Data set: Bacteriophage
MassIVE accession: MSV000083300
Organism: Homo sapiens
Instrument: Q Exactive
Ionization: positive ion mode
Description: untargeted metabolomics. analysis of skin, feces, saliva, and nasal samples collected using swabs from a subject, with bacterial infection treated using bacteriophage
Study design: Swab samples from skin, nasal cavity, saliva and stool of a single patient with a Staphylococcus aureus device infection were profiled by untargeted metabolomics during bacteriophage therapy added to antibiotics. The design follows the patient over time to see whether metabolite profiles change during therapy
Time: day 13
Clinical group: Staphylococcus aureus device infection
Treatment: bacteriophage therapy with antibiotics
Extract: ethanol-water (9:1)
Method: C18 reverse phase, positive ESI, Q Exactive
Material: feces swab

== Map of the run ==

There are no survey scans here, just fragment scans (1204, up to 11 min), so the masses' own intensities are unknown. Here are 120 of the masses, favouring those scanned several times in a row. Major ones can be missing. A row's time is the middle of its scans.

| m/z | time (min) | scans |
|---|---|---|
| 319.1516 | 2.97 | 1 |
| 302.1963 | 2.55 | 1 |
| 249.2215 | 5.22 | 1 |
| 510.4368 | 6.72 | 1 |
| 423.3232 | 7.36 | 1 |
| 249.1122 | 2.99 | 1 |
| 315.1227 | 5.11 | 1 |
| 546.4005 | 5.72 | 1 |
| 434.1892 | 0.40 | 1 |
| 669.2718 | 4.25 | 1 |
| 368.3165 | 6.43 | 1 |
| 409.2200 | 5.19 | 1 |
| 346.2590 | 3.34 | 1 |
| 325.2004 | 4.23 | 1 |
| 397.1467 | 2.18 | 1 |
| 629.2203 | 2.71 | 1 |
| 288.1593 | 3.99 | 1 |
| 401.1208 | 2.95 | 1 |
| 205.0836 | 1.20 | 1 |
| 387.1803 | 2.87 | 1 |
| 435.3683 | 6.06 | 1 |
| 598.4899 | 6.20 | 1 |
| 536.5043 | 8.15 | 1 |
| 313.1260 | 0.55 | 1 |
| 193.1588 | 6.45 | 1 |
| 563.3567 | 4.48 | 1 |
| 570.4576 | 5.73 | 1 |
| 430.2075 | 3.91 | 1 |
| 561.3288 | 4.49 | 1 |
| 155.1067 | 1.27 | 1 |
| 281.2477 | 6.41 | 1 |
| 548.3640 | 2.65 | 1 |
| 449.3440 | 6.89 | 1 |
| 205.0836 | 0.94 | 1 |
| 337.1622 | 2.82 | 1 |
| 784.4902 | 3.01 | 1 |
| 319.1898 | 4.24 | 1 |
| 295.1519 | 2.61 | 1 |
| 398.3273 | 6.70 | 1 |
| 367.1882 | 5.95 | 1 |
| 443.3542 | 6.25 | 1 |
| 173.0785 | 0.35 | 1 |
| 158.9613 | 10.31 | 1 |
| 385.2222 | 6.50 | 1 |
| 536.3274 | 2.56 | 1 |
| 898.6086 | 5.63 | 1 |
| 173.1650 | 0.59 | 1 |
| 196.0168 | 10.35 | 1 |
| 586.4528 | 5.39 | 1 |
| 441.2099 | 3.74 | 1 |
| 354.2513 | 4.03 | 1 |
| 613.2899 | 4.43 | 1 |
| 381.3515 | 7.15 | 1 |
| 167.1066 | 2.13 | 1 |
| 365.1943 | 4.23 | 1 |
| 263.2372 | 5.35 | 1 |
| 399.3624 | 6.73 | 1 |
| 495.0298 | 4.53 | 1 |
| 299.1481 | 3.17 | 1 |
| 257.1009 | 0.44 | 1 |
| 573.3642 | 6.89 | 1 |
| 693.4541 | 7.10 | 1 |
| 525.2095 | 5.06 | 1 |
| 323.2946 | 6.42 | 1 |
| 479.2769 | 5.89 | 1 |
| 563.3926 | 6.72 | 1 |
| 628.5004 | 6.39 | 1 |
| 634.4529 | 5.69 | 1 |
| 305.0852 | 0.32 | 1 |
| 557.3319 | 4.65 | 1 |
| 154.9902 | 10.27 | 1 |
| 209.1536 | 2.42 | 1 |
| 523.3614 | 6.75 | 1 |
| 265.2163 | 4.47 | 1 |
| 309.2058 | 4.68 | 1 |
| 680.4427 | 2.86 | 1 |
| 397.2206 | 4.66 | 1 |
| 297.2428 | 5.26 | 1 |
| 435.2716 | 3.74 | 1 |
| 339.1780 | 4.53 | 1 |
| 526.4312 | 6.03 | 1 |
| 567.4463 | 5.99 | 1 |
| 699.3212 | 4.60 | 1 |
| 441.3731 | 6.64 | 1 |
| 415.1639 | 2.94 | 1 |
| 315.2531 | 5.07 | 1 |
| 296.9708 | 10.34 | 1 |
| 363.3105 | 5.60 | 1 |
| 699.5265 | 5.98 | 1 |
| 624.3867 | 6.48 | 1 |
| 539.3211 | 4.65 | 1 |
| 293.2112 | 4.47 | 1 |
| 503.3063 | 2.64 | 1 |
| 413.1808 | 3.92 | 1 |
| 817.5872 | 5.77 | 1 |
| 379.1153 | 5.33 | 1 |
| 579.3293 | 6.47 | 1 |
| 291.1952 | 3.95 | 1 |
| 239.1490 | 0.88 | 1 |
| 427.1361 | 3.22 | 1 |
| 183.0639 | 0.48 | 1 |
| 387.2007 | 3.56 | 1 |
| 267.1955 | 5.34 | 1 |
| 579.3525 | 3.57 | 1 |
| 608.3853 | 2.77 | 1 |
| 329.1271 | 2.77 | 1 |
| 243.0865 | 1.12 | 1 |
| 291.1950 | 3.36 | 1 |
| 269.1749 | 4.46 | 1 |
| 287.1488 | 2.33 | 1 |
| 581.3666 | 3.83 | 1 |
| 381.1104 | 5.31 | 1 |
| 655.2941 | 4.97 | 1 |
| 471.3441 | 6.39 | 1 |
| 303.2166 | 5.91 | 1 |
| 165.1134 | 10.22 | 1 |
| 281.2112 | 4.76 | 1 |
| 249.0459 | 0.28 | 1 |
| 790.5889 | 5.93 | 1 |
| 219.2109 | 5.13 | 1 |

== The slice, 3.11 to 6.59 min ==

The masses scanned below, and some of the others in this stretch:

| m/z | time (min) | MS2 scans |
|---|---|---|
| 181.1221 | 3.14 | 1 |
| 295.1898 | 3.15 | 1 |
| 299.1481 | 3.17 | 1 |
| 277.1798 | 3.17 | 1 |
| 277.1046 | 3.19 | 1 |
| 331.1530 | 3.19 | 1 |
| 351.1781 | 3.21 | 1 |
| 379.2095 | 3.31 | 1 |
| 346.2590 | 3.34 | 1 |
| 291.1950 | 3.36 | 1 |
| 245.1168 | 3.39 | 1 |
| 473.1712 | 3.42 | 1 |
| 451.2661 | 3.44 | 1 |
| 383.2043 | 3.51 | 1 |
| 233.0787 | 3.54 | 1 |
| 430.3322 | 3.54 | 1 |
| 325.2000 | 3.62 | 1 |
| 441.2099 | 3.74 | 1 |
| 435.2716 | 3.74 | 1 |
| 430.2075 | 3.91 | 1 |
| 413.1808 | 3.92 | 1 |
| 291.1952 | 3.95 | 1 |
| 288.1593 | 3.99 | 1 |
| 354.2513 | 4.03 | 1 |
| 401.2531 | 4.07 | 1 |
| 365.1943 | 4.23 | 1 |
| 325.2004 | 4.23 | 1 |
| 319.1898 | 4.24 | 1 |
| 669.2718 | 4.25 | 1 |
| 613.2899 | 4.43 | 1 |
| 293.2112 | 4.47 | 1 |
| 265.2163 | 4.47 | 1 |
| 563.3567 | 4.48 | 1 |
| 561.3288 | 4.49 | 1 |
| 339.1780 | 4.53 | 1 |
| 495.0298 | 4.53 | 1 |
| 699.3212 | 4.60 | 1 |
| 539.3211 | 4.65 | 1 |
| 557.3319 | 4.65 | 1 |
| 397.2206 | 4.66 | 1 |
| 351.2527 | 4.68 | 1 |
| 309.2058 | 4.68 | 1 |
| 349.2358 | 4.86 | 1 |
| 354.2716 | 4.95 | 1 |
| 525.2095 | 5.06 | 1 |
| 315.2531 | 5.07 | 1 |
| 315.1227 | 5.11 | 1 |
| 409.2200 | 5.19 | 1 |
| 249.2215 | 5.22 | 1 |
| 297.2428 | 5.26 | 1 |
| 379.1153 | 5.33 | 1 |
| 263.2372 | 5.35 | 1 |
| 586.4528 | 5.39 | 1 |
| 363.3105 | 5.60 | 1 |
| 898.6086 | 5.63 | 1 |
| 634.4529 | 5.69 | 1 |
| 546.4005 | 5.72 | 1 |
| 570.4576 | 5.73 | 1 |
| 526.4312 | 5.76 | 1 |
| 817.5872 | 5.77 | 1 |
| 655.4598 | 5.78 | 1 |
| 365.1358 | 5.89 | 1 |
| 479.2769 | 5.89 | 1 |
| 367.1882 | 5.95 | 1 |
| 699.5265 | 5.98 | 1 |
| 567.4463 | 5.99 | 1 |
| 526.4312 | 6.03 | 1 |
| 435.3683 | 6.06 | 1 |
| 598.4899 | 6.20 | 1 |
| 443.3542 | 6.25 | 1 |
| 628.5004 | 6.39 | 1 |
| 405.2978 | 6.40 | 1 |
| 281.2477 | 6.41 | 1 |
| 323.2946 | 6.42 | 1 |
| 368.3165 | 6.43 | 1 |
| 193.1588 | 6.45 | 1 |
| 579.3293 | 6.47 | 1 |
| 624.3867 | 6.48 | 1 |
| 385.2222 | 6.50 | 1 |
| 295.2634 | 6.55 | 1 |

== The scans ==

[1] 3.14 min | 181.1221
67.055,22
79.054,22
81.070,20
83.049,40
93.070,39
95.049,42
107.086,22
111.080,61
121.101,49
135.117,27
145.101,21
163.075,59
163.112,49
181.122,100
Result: Ion formula C11H17O2+; adduct and structure open. Confidence 1.00.
Fragment ions:
67.055 C5H7+
79.054 C6H7+
81.070 C6H9+
83.049 C5H7O+ (C6H10O lost)
93.070 C7H9+ (C4H8O2 lost)
95.049 C6H7O+ (C5H10O lost)
107.086 C8H11+ (C3H6O2 lost)
111.080 C7H11O+ (C4H6O lost)
121.101 C9H13+ (C2H4O2 lost)
135.117 C10H15+ (CH2O2 lost)
145.101 C11H13+ (2 H2O lost)
163.112 C11H15O+ (H2O lost)
181.122 precursor

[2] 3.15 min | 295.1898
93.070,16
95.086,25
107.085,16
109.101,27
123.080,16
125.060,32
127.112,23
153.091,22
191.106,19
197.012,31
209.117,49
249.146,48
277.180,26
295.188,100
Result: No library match. No formula scored well. Neutral losses: H2O to 277.180. By mass alone: 153.091 C9H13O2+, 127.112 C8H15O+, 125.060 C7H9O2+, 123.080 C8H11O+, 109.101 C8H13+, 107.085 C8H11+, 95.086 C7H11+, 93.070 C7H9+.

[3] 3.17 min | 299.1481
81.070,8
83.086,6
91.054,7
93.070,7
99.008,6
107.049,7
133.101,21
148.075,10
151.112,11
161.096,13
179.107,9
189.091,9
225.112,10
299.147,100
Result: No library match. Tentative formulas, best first: C15H23O6+, score 0.43. By mass alone: 151.112 C10H15O+, 133.101 C10H13+, 107.049 C7H7O+, 99.008 C4H3O3+, 93.070 C7H9+, 91.054 C7H7+, 83.086 C6H11+, 81.070 C6H9+.

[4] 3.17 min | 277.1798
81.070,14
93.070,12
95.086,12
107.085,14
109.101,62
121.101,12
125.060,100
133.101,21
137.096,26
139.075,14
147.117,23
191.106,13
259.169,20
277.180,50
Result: Ion formula C17H25O3+; adduct and structure open. Confidence 1.00.
Fragment ions:
81.070 C6H9+
93.070 C7H9+
95.086 C7H11+
107.085 C8H11+
109.101 C8H13+
121.101 C9H13+
125.060 C7H9O2+
133.101 C10H13+
137.096 C9H13O+
139.075 C8H11O2+
147.117 C11H15+
191.106 C12H15O2+ (C5H10O lost)
259.169 C17H23O2+ (H2O lost)
277.180 precursor

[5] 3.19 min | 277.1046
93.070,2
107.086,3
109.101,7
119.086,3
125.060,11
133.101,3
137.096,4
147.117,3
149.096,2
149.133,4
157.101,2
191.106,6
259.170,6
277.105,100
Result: C13H18NaO5+; most likely C13H18O5 as [M+Na]+. No structure assigned. Confidence 0.80.
Fragment ions:
93.070 C7H9+
107.086 C8H11+
109.101 C8H13+
119.086 C9H11+
125.060 C7H9O2+
133.101 C10H13+
137.096 C9H13O+
147.117 C11H15+
149.096 C10H13O+
149.133 C11H17+
157.101 C12H13+
191.106 C12H15O2+ (CH3NaO3 lost)
277.105 precursor

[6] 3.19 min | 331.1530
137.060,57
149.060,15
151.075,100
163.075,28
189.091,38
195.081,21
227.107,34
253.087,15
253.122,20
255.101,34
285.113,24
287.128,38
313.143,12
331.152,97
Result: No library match. Tentative formulas, best first: C14H24ClN4O3+, score 0.10. Neutral losses: H2O to 313.143. By mass alone: 137.060 C8H9O2+.

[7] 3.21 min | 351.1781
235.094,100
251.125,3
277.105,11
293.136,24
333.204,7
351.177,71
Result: Ion formula probably C17H28NaO6+. This ion alone may not settle the call. Confidence 0.68.
Fragment ions:
235.094 C11H16NaO4+
277.105 C13H18NaO5+ (C4H10O lost)
293.136 C14H22NaO5+ (C3H6O lost)
351.177 precursor

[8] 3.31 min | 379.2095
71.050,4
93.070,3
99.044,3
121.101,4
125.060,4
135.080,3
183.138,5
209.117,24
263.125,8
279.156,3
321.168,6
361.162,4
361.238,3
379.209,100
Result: Ion formula probably C19H32NaO6+. This scan alone may not settle the call. Confidence 0.81.
Fragment ions:
71.050 C4H7O+
93.070 C7H9+
99.044 C5H7O2+
121.101 C9H13+
125.060 C7H9O2+
135.080 C9H11O+
183.138 C11H19O2+
209.117 C12H17O3+
263.125 C13H20NaO4+
321.168 C16H26NaO5+ (C3H6O lost)
379.209 precursor

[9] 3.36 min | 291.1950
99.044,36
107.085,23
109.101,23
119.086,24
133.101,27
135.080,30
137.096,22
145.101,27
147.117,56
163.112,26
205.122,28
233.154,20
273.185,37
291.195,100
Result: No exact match. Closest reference: Dihydroartemisinin, CC1CCC2C(C)C(O)OC3OC4(C)CCC1C32OO4 ([M+H-2H2O]+ 249.1485), shifted by +42.0470 (+C3H6). That gives C18H27O3+. The link is tentative.
Fragment ions:
107.085 C8H11+
109.101 C8H13+
119.086 C9H11+
133.101 C10H13+
135.080 C9H11O+
137.096 C9H13O+
145.101 C11H13+
147.117 C11H15+
163.112 C11H15O+
233.154 C15H21O2+ (C3H6O lost)
273.185 C18H25O2+ (H2O lost)
291.195 precursor

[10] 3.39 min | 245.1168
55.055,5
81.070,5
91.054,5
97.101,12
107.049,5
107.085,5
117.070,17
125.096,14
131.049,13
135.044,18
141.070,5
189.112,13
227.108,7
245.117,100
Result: Ion formula C15H17O3+; adduct and structure open. Confidence 0.99.
Fragment ions:
55.055 C4H7+
81.070 C6H9+
91.054 C7H7+
97.101 C7H13+
107.049 C7H7O+
107.085 C8H11+
117.070 C9H9+
125.096 C8H13O+
131.049 C9H7O+
135.044 C8H7O2+
141.070 C11H9+
227.108 C15H15O2+ (H2O lost)
245.117 precursor

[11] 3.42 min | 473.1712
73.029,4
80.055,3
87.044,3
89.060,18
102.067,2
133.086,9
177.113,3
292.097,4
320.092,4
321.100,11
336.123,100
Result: Ion formula probably C27H25N2O6+. Confidence 0.88.
Fragment ions:
73.029 C3H5O2+
320.092 C19H14NO4+
321.100 C19H15NO4+•
336.123 C20H18NO4+

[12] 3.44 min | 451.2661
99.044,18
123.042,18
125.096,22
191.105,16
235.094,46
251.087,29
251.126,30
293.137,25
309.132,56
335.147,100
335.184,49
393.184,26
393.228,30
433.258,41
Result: Ion formula probably C23H40NaO7+. This scan alone may not settle the call. Confidence 0.67.
Fragment ions:
99.044 C5H7O2+
123.042 C5H8NaO2+
125.096 C8H13O+
191.105 C10H16NaO2+
235.094 C11H16NaO4+
251.126 C12H20NaO4+
293.137 C14H22NaO5+
309.132 C14H22NaO6+
335.147 C16H24NaO6+
335.184 C17H28NaO5+
433.258 C23H38NaO6+ (H2O lost)

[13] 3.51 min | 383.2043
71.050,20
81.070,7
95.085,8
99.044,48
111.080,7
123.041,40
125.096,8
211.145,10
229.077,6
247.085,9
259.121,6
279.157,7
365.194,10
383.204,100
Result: Ion formula probably C18H32NaO7+. Confidence 0.55.
Fragment ions:
71.050 C4H7O+
81.070 C6H9+
95.085 C7H11+
99.044 C5H7O2+
111.080 C7H11O+
123.041 C5H8NaO2+
125.096 C8H13O+
279.157 C14H24NaO4+
365.194 C18H30NaO6+ (H2O lost)
383.204 precursor

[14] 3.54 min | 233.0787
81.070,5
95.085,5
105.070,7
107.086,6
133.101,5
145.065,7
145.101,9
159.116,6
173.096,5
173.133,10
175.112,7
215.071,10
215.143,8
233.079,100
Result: Ion formula probably C11H14NaO4+. This scan alone may not settle the call. Confidence 0.87.
Fragment ions:
81.070 C6H9+
95.085 C7H11+
105.070 C8H9+
107.086 C8H11+
145.065 C10H9O+
233.079 precursor

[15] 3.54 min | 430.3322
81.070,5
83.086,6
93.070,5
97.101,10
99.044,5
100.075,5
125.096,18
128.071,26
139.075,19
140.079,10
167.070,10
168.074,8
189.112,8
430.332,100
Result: Ion formula probably C27H44NO3+. Confidence 0.69.
Fragment ions:
81.070 C6H9+
83.086 C6H11+
93.070 C7H9+
97.101 C7H13+
99.044 C5H7O2+
100.075 C5H10NO+
125.096 C8H13O+
128.071 C6H10NO2+
139.075 C8H11O2+
167.070 C9H11O3+
430.332 precursor

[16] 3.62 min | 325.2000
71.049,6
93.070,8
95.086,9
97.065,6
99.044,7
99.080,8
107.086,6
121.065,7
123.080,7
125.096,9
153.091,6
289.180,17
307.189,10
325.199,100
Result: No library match. No formula scored well. Neutral losses: H2O to 307.189, 2 H2O to 289.180. By mass alone: 153.091 C9H13O2+, 125.096 C8H13O+, 123.080 C8H11O+, 121.065 C8H9O+, 107.086 C8H11+, 99.080 C6H11O+, 99.044 C5H7O2+, 97.065 C6H9O+, 95.086 C7H11+, 93.070 C7H9+, 71.049 C4H7O+.

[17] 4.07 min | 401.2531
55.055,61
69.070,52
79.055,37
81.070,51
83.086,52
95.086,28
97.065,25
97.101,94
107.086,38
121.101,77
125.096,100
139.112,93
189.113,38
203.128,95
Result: C21H37O7+; most likely C21H36O7 as [M+H]+. No structure assigned. This scan alone may not settle the call. Confidence 0.72.
Fragment ions:
55.055 C4H7+
69.070 C5H9+
79.055 C6H7+
81.070 C6H9+
83.086 C6H11+
95.086 C7H11+
97.065 C6H9O+
97.101 C7H13+
107.086 C8H11+
121.101 C9H13+
125.096 C8H13O+
139.112 C9H15O+
203.128 C10H19O4+

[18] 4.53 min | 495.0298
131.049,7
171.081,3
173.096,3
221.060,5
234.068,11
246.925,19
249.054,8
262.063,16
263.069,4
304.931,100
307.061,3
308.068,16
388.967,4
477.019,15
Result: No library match. Tentative formulas, best first: C18H20KN2O8S2+, score 0.09. Neutral losses: H2O to 477.019.

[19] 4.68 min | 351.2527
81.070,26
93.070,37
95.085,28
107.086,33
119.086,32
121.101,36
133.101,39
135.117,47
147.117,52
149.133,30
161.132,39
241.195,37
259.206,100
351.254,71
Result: C21H35O4+; most likely C21H34O4 as [M+H]+. No structure assigned. Confidence 0.93.
Fragment ions:
81.070 C6H9+
93.070 C7H9+
95.085 C7H11+
107.086 C8H11+
119.086 C9H11+
121.101 C9H13+
133.101 C10H13+
135.117 C10H15+
147.117 C11H15+
149.133 C11H17+
161.132 C12H17+
241.195 C18H25+
259.206 C18H27O+ (C3H8O3 lost)
351.254 precursor

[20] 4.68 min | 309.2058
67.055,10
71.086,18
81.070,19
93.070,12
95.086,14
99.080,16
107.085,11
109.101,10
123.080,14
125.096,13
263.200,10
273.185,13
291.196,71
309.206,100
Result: Tentatively the lipid FA 18:4;O2 (C18H28O4, [M+H]+). Confidence 0.57.
Fragment ions:
67.055 C5H7+
71.086 C5H11+
81.070 C6H9+
93.070 C7H9+
95.086 C7H11+
99.080 C6H11O+
107.085 C8H11+
109.101 C8H13+
123.080 C8H11O+
125.096 C8H13O+
263.200 C17H27O2+ (CH2O2 lost)
273.185 C18H25O2+ (2 H2O lost)
291.196 C18H27O3+ (H2O lost)
309.206 precursor

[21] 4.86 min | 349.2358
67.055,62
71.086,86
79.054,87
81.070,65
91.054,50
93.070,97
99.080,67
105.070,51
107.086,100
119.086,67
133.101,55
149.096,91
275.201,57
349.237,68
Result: Tentatively the lipid MG 18:4;O (C21H34O5, [M+H-H2O]+). Confidence 0.56.
Fragment ions:
67.055 C5H7+
71.086 C5H11+
79.054 C6H7+
81.070 C6H9+
91.054 C7H7+
93.070 C7H9+
99.080 C6H11O+
105.070 C8H9+
107.086 C8H11+
119.086 C9H11+
133.101 C10H13+
149.096 C10H13O+
275.201 C18H27O2+ (C3H6O2 lost)
349.237 precursor

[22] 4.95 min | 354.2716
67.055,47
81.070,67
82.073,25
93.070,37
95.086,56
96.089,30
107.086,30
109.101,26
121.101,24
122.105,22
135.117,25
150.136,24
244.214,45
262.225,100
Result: Ion formula C21H37O4+; adduct and structure open. Confidence 0.91. Likely class: Fatty Acyls. The selected precursor is its M+1 isotope peak.

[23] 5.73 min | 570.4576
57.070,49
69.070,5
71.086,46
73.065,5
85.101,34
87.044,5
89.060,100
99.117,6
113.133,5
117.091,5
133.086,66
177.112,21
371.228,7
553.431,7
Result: [M+NH4]+ of C29H60O9; a weak lead is CCCCCCCCCCCCCOCCOCCOCCOCCOCCOCCOCCOCCO or something close to it. Confidence 0.52.
Fragment ions:
57.070 C4H9+
69.070 C5H9+
71.086 C5H11+
73.065 C4H9O+
85.101 C6H13+
87.044 C4H7O2+
89.060 C4H9O2+
99.117 C7H15+
113.133 C8H17+
117.091 C6H13O2+
133.086 C6H13O3+
177.112 C8H17O4+
371.228 C16H35O9+
553.431 C29H61O9+ (NH3 lost)
Possible structures for C29H60O9 [M+NH4]+ (probability):
CCCCCCCCCCCCCOCCOCCOCCOCCOCCOCCOCCOCCO (0.41)
CC(C)CCCCCCCCCCOCCOCCOCCOCCOCCOCCOCCOCCO (0.10)
none of these (0.49)

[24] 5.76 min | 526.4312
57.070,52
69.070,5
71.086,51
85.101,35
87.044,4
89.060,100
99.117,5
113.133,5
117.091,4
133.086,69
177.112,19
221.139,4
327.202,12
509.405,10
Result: [M+NH4]+ of C27H56O8; a weak lead is CCCCCCCCCCCCCOCCOCCOCCOCCOCCOCCOCCO or something close to it. Confidence 0.69.
Fragment ions:
57.070 C4H9+
69.070 C5H9+
71.086 C5H11+
85.101 C6H13+
99.117 C7H15+
113.133 C8H17+
117.091 C6H13O2+
327.202 C14H31O8+
509.405 C27H57O8+ (NH3 lost)

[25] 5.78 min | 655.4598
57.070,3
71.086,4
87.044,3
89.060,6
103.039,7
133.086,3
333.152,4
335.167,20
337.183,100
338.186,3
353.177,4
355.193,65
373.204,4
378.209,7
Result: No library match. No formula scored well. By mass alone: 103.039 C4H7O3+, 89.060 C4H9O2+.

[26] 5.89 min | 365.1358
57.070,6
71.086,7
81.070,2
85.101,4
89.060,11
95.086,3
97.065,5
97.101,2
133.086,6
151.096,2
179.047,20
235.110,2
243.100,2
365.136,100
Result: Ion formula probably C20H22NaO5+. The call may need more than this one scan. Confidence 0.61.
Fragment ions:
57.070 C4H9+
71.086 C5H11+
81.070 C6H9+
85.101 C6H13+
95.086 C7H11+
97.065 C6H9O+
97.101 C7H13+
151.096 C6H15O4+
179.047 C11H8NaO+
235.110 C15H16NaO+
243.100 C13H16NaO3+
365.136 precursor

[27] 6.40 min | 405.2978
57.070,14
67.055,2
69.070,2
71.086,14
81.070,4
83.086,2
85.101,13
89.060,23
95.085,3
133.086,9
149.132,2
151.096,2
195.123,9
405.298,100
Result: Likely the lipid MG 20:2 (C23H42O4, [M+Na]+). This ion alone may not settle the call. Confidence 0.76.
Fragment ions:
57.070 C4H9+
67.055 C5H7+
69.070 C5H9+
71.086 C5H11+
81.070 C6H9+
83.086 C6H11+
85.101 C6H13+
95.085 C7H11+
149.132 C11H17+
151.096 C6H15O4+
405.298 precursor

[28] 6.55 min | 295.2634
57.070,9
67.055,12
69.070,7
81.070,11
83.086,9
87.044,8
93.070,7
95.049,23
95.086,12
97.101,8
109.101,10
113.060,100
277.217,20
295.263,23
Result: C19H35O2+; most likely C19H34O2 as [M+H]+. No structure assigned. Confidence 0.70.
Fragment ions:
57.070 C4H9+
67.055 C5H7+
69.070 C5H9+
81.070 C6H9+
83.086 C6H11+
87.044 C4H7O2+
93.070 C7H9+
95.049 C6H7O+
95.086 C7H11+
97.101 C7H13+
109.101 C8H13+
113.060 C6H9O2+
295.263 precursor

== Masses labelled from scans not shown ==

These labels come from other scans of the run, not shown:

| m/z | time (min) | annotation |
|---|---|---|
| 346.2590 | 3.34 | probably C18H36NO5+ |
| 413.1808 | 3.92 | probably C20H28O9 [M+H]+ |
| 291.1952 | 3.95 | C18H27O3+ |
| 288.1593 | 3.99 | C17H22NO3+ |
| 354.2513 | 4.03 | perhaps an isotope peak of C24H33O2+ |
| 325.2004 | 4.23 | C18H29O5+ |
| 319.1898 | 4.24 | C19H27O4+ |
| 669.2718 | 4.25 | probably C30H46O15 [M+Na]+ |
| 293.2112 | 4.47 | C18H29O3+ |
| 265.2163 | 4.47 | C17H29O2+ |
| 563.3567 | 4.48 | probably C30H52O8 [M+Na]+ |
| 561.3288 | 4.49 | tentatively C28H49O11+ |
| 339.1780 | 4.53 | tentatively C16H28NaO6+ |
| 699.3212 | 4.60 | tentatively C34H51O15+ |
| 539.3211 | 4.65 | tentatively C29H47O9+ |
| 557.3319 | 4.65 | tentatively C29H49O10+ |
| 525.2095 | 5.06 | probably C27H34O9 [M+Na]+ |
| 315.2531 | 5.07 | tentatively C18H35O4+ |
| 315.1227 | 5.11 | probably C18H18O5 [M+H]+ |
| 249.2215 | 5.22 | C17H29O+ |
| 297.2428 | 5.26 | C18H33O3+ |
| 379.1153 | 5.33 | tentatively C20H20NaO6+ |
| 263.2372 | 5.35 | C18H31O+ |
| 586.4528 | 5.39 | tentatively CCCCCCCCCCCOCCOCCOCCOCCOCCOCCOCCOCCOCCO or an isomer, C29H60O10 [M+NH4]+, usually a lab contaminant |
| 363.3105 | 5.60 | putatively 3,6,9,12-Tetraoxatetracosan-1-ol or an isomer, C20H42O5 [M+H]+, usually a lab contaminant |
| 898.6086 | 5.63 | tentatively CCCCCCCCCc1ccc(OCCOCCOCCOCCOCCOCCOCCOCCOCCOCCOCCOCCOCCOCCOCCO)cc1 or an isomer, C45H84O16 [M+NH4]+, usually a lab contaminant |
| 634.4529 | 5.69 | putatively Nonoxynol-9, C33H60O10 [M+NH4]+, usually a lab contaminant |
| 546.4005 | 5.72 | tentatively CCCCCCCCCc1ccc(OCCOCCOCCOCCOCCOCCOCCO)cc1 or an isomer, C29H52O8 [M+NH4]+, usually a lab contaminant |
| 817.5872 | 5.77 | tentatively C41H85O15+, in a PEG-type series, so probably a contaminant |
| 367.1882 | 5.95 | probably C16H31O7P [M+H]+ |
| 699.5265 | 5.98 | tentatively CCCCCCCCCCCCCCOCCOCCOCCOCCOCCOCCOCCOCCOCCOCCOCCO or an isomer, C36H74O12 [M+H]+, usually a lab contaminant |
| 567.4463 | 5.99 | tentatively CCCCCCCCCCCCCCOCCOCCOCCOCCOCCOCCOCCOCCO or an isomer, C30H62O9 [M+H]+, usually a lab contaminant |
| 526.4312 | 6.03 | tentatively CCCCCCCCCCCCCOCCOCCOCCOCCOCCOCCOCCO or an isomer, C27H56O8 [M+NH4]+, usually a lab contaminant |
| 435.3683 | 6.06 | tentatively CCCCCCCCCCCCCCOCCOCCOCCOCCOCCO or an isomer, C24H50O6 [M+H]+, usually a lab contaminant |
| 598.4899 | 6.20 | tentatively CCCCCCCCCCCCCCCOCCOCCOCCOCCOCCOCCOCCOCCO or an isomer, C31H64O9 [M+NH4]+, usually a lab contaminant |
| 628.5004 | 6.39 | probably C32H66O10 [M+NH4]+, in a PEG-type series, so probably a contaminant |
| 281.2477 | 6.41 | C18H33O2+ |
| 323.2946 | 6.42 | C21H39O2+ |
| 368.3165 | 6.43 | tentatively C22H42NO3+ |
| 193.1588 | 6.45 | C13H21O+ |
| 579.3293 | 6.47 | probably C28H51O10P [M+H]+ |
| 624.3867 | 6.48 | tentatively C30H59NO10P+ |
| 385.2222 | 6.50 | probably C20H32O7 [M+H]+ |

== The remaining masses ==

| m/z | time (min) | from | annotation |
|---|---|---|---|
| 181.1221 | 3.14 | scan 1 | C11H17O2+ |
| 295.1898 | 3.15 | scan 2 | unknown |
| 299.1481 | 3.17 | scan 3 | unknown |
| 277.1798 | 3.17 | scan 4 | C17H25O3+ |
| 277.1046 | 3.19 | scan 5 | probably C13H18O5 [M+Na]+ |
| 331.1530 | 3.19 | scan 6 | unknown |
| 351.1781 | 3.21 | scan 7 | tentatively C17H28NaO6+ |
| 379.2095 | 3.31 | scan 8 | tentatively C19H32NaO6+ |
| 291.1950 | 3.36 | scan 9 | C18H27O3+ |
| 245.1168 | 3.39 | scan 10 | C15H17O3+ |
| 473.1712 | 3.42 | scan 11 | tentatively C27H25N2O6+ |
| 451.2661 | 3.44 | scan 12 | tentatively C23H40NaO7+ |
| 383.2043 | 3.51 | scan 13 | tentatively C18H32NaO7+ |
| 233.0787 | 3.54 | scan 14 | tentatively C11H14NaO4+ |
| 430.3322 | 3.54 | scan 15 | tentatively C27H44NO3+ |
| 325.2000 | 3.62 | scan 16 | unknown |
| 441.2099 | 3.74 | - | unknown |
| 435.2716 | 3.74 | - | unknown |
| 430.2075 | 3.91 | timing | probably [M+NH4]+ of the molecule that gives 413.1808 (C20H28O9) |
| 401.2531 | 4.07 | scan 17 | probably C21H36O7 [M+H]+ |
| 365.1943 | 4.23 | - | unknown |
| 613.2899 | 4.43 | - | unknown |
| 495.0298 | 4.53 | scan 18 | unknown |
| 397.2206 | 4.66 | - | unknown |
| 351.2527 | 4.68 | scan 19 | probably C21H34O4 [M+H]+ |
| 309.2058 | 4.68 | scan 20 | tentatively FA 18:4;O2, C18H28O4 [M+H]+ |
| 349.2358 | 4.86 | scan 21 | tentatively MG 18:4;O, C21H34O5 [M+H-H2O]+ |
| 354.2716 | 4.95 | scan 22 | perhaps an isotope peak of C21H37O4+ |
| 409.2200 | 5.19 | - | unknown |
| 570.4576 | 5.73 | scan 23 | tentatively CCCCCCCCCCCCCOCCOCCOCCOCCOCCOCCOCCOCCO or an isomer, C29H60O9 [M+NH4]+, usually a lab contaminant |
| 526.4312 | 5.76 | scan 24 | tentatively CCCCCCCCCCCCCOCCOCCOCCOCCOCCOCCOCCO or an isomer, C27H56O8 [M+NH4]+, usually a lab contaminant |
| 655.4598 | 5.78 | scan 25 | unknown |
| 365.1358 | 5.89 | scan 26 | tentatively C20H22NaO5+ |
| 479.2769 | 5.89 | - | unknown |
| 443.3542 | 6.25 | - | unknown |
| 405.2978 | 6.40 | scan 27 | likely MG 20:2, C23H42O4 [M+Na]+ |
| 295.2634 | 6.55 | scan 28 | probably C19H34O2 [M+H]+ |

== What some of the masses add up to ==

- At 3.92 min, 2 masses probably come from one molecule, C20H28O9: 413.1808 [M+H]+ and 430.2075 [M+NH4]+.